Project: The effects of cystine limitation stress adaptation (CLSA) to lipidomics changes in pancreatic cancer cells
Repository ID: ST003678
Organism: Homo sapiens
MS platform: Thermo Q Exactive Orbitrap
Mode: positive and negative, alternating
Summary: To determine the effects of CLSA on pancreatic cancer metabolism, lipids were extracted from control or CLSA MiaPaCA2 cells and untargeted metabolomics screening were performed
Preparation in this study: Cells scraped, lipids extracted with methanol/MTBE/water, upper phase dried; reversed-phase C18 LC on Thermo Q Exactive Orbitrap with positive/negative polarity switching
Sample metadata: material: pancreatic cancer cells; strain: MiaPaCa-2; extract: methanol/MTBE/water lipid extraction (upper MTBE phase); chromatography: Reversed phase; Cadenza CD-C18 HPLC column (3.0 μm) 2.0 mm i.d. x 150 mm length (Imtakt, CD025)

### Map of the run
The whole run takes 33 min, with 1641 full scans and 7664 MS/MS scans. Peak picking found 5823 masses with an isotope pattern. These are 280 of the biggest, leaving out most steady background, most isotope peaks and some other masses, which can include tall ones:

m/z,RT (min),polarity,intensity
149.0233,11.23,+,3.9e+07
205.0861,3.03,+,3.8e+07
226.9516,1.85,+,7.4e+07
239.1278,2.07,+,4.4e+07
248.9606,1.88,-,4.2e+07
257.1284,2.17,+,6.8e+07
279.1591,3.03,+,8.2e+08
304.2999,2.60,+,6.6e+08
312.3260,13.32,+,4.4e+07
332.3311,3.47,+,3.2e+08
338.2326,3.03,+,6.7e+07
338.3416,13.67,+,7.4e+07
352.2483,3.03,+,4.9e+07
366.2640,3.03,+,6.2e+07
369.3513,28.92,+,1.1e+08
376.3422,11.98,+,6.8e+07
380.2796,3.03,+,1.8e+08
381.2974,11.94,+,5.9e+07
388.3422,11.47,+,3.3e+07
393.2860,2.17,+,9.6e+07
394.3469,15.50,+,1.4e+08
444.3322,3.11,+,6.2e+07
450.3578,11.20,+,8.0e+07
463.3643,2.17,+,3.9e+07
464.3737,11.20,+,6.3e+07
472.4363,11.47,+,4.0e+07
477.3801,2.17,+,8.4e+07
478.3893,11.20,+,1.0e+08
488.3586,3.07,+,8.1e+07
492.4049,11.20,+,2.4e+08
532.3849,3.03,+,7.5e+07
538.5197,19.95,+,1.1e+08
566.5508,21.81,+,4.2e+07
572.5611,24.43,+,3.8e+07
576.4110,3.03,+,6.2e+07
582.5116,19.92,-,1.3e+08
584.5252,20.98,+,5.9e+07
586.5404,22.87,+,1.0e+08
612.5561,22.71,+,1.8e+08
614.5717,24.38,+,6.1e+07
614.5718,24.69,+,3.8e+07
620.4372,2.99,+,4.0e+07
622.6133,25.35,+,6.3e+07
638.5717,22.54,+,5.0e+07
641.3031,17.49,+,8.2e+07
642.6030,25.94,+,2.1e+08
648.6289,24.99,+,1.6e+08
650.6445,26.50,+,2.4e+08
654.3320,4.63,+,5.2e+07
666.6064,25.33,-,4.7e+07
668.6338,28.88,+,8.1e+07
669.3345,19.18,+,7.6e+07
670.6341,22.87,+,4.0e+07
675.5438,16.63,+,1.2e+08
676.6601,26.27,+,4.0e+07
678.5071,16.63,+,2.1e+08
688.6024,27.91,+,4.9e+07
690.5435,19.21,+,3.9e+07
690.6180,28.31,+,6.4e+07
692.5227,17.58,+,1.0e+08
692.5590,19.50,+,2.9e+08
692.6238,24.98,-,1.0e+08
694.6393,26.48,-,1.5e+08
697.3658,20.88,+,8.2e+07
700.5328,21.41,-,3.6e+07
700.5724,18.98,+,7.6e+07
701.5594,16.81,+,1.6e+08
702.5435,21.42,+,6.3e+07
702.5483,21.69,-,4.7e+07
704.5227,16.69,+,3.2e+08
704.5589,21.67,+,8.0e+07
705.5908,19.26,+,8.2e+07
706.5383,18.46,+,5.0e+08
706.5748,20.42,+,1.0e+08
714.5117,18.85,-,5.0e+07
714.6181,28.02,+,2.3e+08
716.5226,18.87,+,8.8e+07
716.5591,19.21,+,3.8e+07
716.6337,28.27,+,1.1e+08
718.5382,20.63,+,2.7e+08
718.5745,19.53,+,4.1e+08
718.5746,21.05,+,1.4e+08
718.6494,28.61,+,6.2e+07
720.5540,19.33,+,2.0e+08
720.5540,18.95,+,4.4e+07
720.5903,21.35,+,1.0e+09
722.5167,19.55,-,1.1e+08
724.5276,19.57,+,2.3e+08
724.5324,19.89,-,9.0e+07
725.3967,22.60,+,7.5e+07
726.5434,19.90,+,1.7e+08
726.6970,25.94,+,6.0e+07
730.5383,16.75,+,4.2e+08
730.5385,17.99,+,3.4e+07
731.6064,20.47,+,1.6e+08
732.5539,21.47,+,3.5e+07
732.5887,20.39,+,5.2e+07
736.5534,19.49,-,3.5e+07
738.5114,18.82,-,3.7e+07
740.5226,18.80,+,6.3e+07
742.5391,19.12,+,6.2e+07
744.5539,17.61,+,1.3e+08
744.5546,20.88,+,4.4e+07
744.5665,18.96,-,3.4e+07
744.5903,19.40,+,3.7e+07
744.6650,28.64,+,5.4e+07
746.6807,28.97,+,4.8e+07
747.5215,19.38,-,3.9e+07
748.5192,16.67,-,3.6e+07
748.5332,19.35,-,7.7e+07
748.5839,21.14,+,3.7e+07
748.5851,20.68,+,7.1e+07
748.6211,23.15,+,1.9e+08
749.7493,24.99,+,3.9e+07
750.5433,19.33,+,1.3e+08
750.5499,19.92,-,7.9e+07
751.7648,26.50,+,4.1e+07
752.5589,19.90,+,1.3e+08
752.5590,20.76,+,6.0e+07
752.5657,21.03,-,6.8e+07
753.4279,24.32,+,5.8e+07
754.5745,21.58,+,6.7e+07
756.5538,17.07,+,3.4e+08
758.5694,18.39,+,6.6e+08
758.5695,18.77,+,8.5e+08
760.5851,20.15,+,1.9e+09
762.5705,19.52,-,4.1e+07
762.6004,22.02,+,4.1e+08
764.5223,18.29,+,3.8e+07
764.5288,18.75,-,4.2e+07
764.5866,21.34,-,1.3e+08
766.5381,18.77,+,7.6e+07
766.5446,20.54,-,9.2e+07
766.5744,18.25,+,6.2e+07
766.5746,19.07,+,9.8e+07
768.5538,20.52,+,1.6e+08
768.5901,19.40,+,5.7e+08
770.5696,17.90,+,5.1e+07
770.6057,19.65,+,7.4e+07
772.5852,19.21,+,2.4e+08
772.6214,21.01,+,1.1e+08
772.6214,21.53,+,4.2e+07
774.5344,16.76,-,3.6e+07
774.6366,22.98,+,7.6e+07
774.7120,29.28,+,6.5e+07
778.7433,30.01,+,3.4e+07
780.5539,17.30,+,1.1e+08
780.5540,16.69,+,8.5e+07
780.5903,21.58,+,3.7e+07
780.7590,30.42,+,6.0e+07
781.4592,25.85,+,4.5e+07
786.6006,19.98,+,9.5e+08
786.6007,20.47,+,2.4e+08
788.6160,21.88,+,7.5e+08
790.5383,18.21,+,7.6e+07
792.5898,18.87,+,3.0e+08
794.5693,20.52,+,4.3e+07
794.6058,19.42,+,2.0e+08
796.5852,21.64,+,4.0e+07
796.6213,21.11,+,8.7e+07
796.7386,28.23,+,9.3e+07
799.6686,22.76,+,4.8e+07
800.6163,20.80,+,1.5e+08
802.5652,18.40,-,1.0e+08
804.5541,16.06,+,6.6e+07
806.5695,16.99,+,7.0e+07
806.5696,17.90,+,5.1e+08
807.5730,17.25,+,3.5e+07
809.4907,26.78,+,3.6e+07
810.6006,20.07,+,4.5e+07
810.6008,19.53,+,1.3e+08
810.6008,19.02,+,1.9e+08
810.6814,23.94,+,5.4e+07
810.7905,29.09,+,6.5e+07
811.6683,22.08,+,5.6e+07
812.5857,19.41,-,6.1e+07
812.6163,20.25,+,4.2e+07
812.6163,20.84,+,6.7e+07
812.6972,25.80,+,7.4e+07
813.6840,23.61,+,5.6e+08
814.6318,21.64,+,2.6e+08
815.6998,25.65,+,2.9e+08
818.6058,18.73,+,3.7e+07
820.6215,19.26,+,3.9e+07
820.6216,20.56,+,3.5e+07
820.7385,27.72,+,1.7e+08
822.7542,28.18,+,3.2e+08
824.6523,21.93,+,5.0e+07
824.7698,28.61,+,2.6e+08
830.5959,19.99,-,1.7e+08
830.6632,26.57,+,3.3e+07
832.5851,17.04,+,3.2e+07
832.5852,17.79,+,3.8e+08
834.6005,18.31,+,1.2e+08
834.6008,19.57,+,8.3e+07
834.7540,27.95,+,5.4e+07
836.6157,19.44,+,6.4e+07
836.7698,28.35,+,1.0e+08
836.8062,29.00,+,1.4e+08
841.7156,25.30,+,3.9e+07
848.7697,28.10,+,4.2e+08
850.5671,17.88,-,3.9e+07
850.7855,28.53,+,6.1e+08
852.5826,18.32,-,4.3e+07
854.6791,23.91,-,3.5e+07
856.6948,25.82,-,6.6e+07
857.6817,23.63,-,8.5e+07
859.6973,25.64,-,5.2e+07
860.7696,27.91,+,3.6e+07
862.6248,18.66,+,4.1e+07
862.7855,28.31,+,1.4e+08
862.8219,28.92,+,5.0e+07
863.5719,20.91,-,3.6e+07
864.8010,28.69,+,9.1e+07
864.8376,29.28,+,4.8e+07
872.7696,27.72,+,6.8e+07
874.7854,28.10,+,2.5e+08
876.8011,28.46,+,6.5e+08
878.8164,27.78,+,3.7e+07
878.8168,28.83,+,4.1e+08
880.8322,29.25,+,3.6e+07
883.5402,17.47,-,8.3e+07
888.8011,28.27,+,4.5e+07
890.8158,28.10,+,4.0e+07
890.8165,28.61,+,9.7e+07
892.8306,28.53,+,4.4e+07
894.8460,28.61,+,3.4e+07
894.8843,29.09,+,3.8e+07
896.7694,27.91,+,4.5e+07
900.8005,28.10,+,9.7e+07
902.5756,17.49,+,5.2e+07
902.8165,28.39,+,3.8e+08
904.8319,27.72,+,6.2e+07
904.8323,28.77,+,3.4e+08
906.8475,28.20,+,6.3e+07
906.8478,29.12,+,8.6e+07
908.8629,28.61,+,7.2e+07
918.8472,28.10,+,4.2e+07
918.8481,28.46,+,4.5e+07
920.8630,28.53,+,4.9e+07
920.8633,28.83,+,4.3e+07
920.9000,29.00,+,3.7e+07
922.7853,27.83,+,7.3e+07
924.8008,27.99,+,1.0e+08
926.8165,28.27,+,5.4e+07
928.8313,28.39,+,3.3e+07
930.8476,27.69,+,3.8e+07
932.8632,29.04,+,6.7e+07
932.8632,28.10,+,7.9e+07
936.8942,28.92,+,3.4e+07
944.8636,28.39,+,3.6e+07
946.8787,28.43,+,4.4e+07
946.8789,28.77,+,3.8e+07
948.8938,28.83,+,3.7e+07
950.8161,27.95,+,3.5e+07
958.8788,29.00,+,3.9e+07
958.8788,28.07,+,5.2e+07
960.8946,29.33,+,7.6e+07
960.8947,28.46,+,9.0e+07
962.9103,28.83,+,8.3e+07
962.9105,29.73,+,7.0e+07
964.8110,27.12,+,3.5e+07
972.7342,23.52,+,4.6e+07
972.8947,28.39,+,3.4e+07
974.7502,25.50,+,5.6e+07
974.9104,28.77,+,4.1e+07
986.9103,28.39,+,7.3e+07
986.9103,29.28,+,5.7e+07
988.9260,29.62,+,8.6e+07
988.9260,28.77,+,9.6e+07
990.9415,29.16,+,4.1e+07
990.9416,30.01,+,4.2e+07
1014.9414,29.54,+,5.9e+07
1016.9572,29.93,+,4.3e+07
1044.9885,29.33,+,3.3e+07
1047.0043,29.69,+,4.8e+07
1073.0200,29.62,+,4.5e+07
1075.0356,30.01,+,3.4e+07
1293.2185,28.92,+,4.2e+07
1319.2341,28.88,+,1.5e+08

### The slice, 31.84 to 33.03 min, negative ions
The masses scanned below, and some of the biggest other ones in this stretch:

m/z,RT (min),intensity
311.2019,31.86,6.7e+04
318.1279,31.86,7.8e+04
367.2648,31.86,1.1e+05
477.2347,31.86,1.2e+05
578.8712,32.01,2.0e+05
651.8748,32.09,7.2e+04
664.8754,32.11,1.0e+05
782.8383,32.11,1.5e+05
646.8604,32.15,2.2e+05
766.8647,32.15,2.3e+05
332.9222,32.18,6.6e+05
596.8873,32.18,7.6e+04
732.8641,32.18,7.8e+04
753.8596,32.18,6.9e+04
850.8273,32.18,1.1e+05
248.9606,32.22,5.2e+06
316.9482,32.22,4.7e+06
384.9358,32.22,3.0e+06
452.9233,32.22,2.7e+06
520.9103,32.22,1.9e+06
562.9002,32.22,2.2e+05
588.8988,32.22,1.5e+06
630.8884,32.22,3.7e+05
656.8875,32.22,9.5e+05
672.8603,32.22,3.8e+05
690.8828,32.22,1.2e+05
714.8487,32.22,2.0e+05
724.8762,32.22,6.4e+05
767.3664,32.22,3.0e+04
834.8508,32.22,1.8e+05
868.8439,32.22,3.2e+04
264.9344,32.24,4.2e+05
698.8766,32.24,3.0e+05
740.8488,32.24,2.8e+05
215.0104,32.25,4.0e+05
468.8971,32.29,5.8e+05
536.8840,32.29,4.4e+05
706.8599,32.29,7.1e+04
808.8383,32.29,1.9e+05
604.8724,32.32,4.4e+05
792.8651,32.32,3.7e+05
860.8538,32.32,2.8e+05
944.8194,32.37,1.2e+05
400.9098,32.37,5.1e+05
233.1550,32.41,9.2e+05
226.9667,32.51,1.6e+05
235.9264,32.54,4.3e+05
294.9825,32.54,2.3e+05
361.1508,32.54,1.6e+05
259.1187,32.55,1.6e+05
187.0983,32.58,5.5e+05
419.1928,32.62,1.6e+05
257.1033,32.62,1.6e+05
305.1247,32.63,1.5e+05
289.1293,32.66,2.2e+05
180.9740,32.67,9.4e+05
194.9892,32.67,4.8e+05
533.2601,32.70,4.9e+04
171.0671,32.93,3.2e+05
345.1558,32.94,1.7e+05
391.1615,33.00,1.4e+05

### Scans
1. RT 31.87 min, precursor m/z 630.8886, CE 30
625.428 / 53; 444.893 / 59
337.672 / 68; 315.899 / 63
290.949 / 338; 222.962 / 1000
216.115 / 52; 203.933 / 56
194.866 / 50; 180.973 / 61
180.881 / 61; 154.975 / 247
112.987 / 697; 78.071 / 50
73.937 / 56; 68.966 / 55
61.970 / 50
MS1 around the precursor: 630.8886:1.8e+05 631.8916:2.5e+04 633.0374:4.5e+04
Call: Reads as inorganic or metal-containing ion.

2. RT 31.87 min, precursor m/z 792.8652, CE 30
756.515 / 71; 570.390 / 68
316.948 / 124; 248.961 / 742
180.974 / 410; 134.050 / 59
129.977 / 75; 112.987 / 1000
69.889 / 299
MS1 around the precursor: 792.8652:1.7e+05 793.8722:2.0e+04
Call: Reads as salt cluster ion (C12H8O20F6Na9-).

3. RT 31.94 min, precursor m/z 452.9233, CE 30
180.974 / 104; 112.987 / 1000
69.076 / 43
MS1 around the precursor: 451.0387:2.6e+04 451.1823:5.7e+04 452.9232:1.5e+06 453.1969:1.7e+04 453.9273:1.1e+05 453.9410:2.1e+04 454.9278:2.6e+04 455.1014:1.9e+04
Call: Reads as salt cluster ion (C7H7O14Na6-). A better scan would help confirm this.

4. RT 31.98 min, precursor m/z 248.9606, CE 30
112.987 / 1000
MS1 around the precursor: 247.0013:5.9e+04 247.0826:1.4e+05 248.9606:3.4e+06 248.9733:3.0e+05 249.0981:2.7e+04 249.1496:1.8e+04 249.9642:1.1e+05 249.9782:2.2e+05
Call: Reads as salt cluster ion (C4O4F6Na-). A better scan would help confirm this.

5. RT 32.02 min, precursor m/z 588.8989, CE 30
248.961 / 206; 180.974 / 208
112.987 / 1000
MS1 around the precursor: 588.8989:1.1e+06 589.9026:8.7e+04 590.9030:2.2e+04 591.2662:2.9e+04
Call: Reads as inorganic or metal-containing ion.

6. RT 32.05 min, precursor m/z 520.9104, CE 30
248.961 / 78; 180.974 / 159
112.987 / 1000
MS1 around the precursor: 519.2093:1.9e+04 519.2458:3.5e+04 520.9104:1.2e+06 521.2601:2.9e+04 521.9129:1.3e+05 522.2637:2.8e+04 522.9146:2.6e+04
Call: Reads as inorganic or metal-containing ion.

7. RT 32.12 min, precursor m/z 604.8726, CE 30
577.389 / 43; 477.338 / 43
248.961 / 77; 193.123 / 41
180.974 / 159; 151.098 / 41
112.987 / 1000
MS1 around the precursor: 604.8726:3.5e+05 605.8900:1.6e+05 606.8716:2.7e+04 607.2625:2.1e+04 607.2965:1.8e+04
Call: Reads as inorganic or metal-containing ion.

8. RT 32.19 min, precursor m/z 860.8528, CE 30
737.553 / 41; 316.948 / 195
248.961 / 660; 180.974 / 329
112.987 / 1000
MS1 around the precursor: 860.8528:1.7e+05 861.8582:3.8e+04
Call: Reads as salt cluster ion (C13H9O22F6Na10-).

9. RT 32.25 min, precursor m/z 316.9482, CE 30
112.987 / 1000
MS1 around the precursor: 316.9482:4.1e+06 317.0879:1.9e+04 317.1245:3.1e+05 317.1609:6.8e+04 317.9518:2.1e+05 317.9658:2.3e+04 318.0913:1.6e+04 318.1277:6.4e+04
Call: Reads as salt cluster ion (C5H5O10Na4-).

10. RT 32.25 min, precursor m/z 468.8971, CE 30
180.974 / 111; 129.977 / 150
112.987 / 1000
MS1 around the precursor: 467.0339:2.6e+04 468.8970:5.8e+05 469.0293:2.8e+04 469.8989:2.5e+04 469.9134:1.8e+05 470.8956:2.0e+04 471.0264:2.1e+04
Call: Reads as salt cluster ion (C7H3O10F6Na3K-).

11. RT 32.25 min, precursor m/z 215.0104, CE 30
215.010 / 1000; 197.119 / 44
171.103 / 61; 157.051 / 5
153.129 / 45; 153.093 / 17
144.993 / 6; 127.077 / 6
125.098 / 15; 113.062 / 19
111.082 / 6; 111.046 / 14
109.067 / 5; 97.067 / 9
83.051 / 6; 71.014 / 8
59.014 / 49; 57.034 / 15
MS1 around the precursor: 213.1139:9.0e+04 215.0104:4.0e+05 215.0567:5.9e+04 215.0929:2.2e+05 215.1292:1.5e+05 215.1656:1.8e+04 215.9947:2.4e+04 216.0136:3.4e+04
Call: Small ions: 83.051 C5H7O-, 71.014 C3H3O2-, 59.014 C2H3O2-, 57.034 C3H5O-. No formula scored well. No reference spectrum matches. The spectrum may be mixed.

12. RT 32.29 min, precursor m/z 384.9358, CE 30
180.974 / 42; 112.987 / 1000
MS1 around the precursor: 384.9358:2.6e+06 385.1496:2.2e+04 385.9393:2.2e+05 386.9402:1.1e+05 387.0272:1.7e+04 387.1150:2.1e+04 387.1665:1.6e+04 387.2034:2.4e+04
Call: Reads as salt cluster ion (C6O6F9Na2-).

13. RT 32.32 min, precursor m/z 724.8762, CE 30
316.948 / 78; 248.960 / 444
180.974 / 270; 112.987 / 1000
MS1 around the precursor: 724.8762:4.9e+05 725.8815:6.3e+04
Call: Reads as salt cluster ion (C11H7O18F6Na8-).

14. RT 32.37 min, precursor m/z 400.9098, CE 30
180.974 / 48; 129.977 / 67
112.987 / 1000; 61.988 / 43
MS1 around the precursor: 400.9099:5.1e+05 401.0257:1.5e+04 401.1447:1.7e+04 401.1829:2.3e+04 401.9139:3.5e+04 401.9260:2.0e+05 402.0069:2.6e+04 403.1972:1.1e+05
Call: Reads as inorganic or metal-containing ion.

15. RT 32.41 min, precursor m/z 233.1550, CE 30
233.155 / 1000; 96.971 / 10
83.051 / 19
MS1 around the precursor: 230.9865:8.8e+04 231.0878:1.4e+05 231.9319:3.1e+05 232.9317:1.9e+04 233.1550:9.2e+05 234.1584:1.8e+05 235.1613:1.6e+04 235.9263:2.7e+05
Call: The ion is C15H21O2-. A better scan would help confirm this.
Peak formulas, by exact mass:
- 233.155 C15H21O2- precursor
- 83.051 C5H7O-

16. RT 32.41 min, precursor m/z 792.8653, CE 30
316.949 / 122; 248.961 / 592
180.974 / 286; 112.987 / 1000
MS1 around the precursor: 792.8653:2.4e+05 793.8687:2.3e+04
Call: Reads as salt cluster ion (C12H8O20F6Na9-).

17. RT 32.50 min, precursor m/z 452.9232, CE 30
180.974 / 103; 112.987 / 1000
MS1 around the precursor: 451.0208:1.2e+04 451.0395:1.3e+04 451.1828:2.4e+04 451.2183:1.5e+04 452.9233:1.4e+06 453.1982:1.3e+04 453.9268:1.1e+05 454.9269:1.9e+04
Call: Reads as salt cluster ion (C7H7O14Na6-).

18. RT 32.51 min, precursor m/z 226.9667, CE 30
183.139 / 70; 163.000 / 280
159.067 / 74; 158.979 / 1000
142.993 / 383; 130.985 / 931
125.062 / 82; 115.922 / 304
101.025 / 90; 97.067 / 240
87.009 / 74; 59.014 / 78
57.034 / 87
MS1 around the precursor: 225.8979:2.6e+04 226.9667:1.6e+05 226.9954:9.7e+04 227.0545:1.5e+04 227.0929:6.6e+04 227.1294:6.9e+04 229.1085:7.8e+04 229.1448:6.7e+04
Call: No formula scored well. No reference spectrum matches. The spectrum may be mixed.

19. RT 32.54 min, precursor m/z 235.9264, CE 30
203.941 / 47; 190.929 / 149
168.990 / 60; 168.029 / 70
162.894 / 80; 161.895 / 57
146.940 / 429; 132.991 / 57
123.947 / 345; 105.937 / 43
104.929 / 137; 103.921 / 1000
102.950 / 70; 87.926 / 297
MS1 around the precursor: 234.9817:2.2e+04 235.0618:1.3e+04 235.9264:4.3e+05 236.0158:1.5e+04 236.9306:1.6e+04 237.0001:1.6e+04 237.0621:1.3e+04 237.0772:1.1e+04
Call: Reads as inorganic or metal-containing ion.

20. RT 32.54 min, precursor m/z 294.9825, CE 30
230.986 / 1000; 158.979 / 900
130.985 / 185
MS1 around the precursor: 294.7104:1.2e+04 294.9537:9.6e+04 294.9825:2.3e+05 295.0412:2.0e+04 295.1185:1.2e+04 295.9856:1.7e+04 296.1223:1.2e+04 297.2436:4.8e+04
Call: Reads as inorganic or metal-containing ion.

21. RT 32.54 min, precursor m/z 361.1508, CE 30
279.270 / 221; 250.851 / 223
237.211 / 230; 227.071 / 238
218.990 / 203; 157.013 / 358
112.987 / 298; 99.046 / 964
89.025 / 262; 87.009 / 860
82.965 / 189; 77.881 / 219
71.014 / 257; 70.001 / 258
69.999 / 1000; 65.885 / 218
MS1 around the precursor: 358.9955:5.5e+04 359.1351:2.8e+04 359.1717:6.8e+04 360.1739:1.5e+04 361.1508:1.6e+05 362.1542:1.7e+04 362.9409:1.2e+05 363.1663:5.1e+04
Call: Small ions: 89.025 C3H5O3-, 87.009 C3H3O3-, 71.014 C3H3O2-. Possible markers: 89.025 (lactate). No formula scored well. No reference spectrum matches.

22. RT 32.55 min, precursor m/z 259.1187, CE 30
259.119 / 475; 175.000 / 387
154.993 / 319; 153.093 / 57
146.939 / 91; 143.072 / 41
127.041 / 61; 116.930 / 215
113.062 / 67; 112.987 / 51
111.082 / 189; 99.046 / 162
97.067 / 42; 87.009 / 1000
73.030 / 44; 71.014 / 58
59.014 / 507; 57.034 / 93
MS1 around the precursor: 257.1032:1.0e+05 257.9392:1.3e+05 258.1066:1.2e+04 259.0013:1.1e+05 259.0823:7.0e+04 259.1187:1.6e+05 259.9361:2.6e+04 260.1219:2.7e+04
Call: Ion formula probably C12H19O6-. The spectrum may be mixed.
Peak formulas, by exact mass:
- 259.119 C12H19O6- precursor
- 153.093 C9H13O2-
- 143.072 C7H11O3-
- 127.041 C6H7O3-
- 113.062 C6H9O2-
- 111.082 C7H11O-
- 99.046 C5H7O2-
- 97.067 C6H9O-
- 87.009 C3H3O3-
- 73.030 C3H5O2-
- 71.014 C3H3O2-
- 59.014 C2H3O2-
- 57.034 C3H5O-

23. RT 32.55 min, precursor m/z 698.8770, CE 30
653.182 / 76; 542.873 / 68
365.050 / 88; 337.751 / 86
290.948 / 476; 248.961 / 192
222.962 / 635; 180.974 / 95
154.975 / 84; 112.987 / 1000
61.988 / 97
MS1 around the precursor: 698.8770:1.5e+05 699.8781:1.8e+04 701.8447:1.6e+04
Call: Reads as inorganic or metal-containing ion.

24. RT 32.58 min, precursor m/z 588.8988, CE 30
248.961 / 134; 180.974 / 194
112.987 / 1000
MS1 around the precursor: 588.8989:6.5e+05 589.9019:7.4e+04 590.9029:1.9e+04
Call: Reads as inorganic or metal-containing ion.

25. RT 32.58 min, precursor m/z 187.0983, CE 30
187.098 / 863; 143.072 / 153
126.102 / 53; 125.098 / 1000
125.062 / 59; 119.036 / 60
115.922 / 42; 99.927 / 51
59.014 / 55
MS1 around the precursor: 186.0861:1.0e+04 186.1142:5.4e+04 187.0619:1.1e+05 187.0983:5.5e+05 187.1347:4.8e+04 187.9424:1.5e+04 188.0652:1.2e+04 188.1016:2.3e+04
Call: Ion formula probably C9H15O4-. The call may need more than this one scan.
Peak formulas, by exact mass:
- 187.098 C9H15O4- precursor
- 143.072 C7H11O3-
- 125.098 C8H13O-
- 125.062 C7H9O2-
- 119.036 C4H7O4-
- 59.014 C2H3O2-

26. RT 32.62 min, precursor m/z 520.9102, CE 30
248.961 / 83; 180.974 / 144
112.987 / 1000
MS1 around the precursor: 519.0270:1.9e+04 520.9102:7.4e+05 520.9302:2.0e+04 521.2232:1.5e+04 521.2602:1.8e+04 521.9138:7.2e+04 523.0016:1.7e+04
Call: Reads as inorganic or metal-containing ion.

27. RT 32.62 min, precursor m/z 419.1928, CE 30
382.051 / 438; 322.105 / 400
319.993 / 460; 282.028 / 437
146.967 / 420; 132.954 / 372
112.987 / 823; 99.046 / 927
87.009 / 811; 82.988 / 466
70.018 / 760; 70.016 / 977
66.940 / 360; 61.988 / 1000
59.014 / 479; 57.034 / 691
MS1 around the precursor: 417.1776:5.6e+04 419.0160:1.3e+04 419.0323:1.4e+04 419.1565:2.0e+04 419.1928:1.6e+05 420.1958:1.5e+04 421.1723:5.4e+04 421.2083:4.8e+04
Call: Ion formula probably C19H31O10-. The call may need more than this one scan. Much of the strong signal is not assigned to this ion.

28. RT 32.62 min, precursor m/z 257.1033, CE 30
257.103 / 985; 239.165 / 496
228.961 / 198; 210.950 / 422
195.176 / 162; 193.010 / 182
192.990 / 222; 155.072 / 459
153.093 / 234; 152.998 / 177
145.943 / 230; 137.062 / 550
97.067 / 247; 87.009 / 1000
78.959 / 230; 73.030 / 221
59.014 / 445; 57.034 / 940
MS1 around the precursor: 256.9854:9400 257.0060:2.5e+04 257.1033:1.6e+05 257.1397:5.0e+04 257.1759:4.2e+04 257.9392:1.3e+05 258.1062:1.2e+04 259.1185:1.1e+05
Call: Ion formula probably C12H17O6-.
Peak formulas, by exact mass:
- 257.103 C12H17O6- precursor
- 155.072 C8H11O3-
- 153.093 C9H13O2-
- 137.062 C8H9O2-
- 97.067 C6H9O-
- 87.009 C3H3O3-
- 73.030 C3H5O2-
- 59.014 C2H3O2-
- 57.034 C3H5O-

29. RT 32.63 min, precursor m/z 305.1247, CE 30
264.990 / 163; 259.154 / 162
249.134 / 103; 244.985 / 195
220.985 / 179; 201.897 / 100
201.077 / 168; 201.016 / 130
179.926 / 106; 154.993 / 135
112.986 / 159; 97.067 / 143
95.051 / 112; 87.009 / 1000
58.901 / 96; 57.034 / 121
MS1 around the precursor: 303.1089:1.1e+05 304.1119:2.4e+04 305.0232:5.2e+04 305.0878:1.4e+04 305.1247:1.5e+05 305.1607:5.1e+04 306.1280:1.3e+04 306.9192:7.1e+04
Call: Ion formula probably C13H21O8-. A better scan would help confirm this.
Peak formulas, by exact mass:
- 249.134 C11H21O6-
- 201.077 C9H13O5-
- 95.051 C6H7O-
- 87.009 C3H3O3-
- 57.034 C3H5O-

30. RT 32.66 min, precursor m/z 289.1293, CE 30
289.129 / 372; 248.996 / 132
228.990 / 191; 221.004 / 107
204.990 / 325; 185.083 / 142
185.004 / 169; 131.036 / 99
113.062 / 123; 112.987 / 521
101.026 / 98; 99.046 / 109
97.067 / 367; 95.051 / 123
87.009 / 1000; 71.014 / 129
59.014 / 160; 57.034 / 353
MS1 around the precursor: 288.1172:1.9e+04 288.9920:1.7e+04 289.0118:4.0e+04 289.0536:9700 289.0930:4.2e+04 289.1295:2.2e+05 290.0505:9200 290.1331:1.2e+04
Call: Ion formula probably C13H21O7-.
Peak formulas, by exact mass:
- 289.129 C13H21O7- precursor
- 185.083 C9H13O4-
- 113.062 C6H9O2-
- 97.067 C6H9O-
- 95.051 C6H7O-
- 87.009 C3H3O3-
- 71.014 C3H3O2-
- 59.014 C2H3O2-
- 57.034 C3H5O-

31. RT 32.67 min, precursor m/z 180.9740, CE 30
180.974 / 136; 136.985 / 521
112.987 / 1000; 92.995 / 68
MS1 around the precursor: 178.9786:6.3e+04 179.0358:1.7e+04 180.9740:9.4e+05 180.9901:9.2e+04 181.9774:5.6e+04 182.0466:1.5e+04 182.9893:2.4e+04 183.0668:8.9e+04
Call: Reads as inorganic or metal-containing ion.

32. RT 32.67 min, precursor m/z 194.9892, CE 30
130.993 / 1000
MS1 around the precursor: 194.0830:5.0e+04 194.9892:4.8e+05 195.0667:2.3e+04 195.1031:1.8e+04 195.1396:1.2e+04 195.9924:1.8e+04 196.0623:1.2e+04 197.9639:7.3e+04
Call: Ion formula probably C4HF6O2-. Another ion of the same compound would help confirm this.
Peak formulas, by exact mass:
- 130.993 C3F5-

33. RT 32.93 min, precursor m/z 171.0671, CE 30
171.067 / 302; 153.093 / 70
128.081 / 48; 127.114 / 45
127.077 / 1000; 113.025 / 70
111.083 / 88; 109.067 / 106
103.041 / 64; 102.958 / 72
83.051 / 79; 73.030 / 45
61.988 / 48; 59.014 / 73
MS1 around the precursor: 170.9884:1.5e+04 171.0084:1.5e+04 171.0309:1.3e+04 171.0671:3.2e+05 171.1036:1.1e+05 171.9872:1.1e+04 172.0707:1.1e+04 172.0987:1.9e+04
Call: Likely formula C8H12O4 ([M-H]-, ion C8H11O4-).
Peak formulas, by exact mass:
- 171.067 C8H11O4- precursor
- 127.077 C7H11O2-
- 113.025 C5H5O3-
- 109.067 C7H9O-
- 103.041 C4H7O3-
- 83.051 C5H7O-
- 73.030 C3H5O2-
- 59.014 C2H3O2-

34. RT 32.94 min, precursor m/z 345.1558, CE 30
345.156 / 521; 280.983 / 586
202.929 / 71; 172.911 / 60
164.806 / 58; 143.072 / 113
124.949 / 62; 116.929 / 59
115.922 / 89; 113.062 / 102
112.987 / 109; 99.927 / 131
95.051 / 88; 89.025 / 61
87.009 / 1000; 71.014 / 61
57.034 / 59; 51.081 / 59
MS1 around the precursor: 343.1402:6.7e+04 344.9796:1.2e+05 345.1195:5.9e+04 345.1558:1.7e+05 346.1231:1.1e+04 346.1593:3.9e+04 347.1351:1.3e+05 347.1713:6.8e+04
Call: Small ions: 95.051 C6H7O-, 89.025 C3H5O3-, 87.009 C3H3O3-, 71.014 C3H3O2-, 57.034 C3H5O-. No formula scored well. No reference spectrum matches. The spectrum may be mixed.

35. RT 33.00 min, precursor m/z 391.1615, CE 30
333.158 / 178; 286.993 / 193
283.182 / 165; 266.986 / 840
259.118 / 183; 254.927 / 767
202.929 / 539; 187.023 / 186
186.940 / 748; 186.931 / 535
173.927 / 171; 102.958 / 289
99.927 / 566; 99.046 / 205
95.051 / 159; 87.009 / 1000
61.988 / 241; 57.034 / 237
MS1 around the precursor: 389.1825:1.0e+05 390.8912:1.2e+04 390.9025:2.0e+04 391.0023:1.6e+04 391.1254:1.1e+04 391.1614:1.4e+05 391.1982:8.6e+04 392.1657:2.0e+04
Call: Ion formula probably C17H27O10-. Much of the strong signal is not assigned to this ion. The spectrum may be mixed.

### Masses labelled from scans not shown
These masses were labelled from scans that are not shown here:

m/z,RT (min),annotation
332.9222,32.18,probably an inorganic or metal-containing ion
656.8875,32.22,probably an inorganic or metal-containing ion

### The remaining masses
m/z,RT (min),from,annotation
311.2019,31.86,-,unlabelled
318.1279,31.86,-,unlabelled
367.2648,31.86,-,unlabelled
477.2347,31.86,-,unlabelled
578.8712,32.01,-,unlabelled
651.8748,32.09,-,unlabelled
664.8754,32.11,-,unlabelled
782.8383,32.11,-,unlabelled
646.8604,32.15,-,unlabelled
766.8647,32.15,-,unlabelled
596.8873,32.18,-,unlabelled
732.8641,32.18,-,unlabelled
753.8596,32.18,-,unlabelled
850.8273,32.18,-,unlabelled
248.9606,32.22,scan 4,probably a salt cluster ion
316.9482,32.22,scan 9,probably a salt cluster ion
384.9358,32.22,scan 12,probably a salt cluster ion
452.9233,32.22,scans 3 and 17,probably a salt cluster ion
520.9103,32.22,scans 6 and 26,probably an inorganic or metal-containing ion
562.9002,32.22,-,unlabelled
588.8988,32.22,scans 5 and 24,probably an inorganic or metal-containing ion
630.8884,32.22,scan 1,probably an inorganic or metal-containing ion
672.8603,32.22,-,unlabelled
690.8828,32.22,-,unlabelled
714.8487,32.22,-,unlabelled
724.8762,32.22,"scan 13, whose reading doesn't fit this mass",unlabelled
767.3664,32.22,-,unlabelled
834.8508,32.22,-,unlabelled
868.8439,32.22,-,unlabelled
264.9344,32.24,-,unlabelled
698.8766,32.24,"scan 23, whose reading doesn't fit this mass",unlabelled
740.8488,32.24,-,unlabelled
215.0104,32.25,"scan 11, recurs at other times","unlabelled (perhaps background, or a peak's tail)"
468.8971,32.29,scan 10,probably a salt cluster ion
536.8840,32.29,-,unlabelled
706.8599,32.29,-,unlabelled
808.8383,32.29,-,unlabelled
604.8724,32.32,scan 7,probably an inorganic or metal-containing ion
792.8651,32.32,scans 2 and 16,probably a salt cluster ion
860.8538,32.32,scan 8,probably a salt cluster ion
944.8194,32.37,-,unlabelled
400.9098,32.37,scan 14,probably an inorganic or metal-containing ion
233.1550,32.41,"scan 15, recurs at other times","probably C15H21O2- (perhaps background, or a peak's tail)"
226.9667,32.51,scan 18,unlabelled
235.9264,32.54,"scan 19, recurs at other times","probably an inorganic or metal-containing ion (perhaps background, or a peak's tail)"
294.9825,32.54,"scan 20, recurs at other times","probably an inorganic or metal-containing ion (perhaps background, or a peak's tail)"
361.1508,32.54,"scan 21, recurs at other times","unlabelled (perhaps background, or a peak's tail)"
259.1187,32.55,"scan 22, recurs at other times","tentatively C12H19O6- (the spectrum may be mixed) (perhaps background, or a peak's tail)"
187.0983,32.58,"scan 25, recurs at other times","tentatively C9H15O4- (perhaps background, or a peak's tail)"
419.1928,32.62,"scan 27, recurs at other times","tentatively C19H31O10- (the spectrum may be mixed) (perhaps background, or a peak's tail)"
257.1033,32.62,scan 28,tentatively C12H17O6-
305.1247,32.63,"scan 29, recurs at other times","tentatively C13H21O8- (perhaps background, or a peak's tail)"
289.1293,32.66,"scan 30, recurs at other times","tentatively C13H21O7- (perhaps background, or a peak's tail)"
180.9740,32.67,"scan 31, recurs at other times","probably an inorganic or metal-containing ion (perhaps background, or a peak's tail)"
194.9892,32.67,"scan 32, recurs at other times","tentatively C4HF6O2- (perhaps background, or a peak's tail)"
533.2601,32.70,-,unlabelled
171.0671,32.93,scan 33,probably C8H12O4 [M-H]-
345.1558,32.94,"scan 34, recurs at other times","unlabelled (perhaps background, or a peak's tail)"
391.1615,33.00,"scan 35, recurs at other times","tentatively C17H27O10- (the spectrum may be mixed) (perhaps background, or a peak's tail)"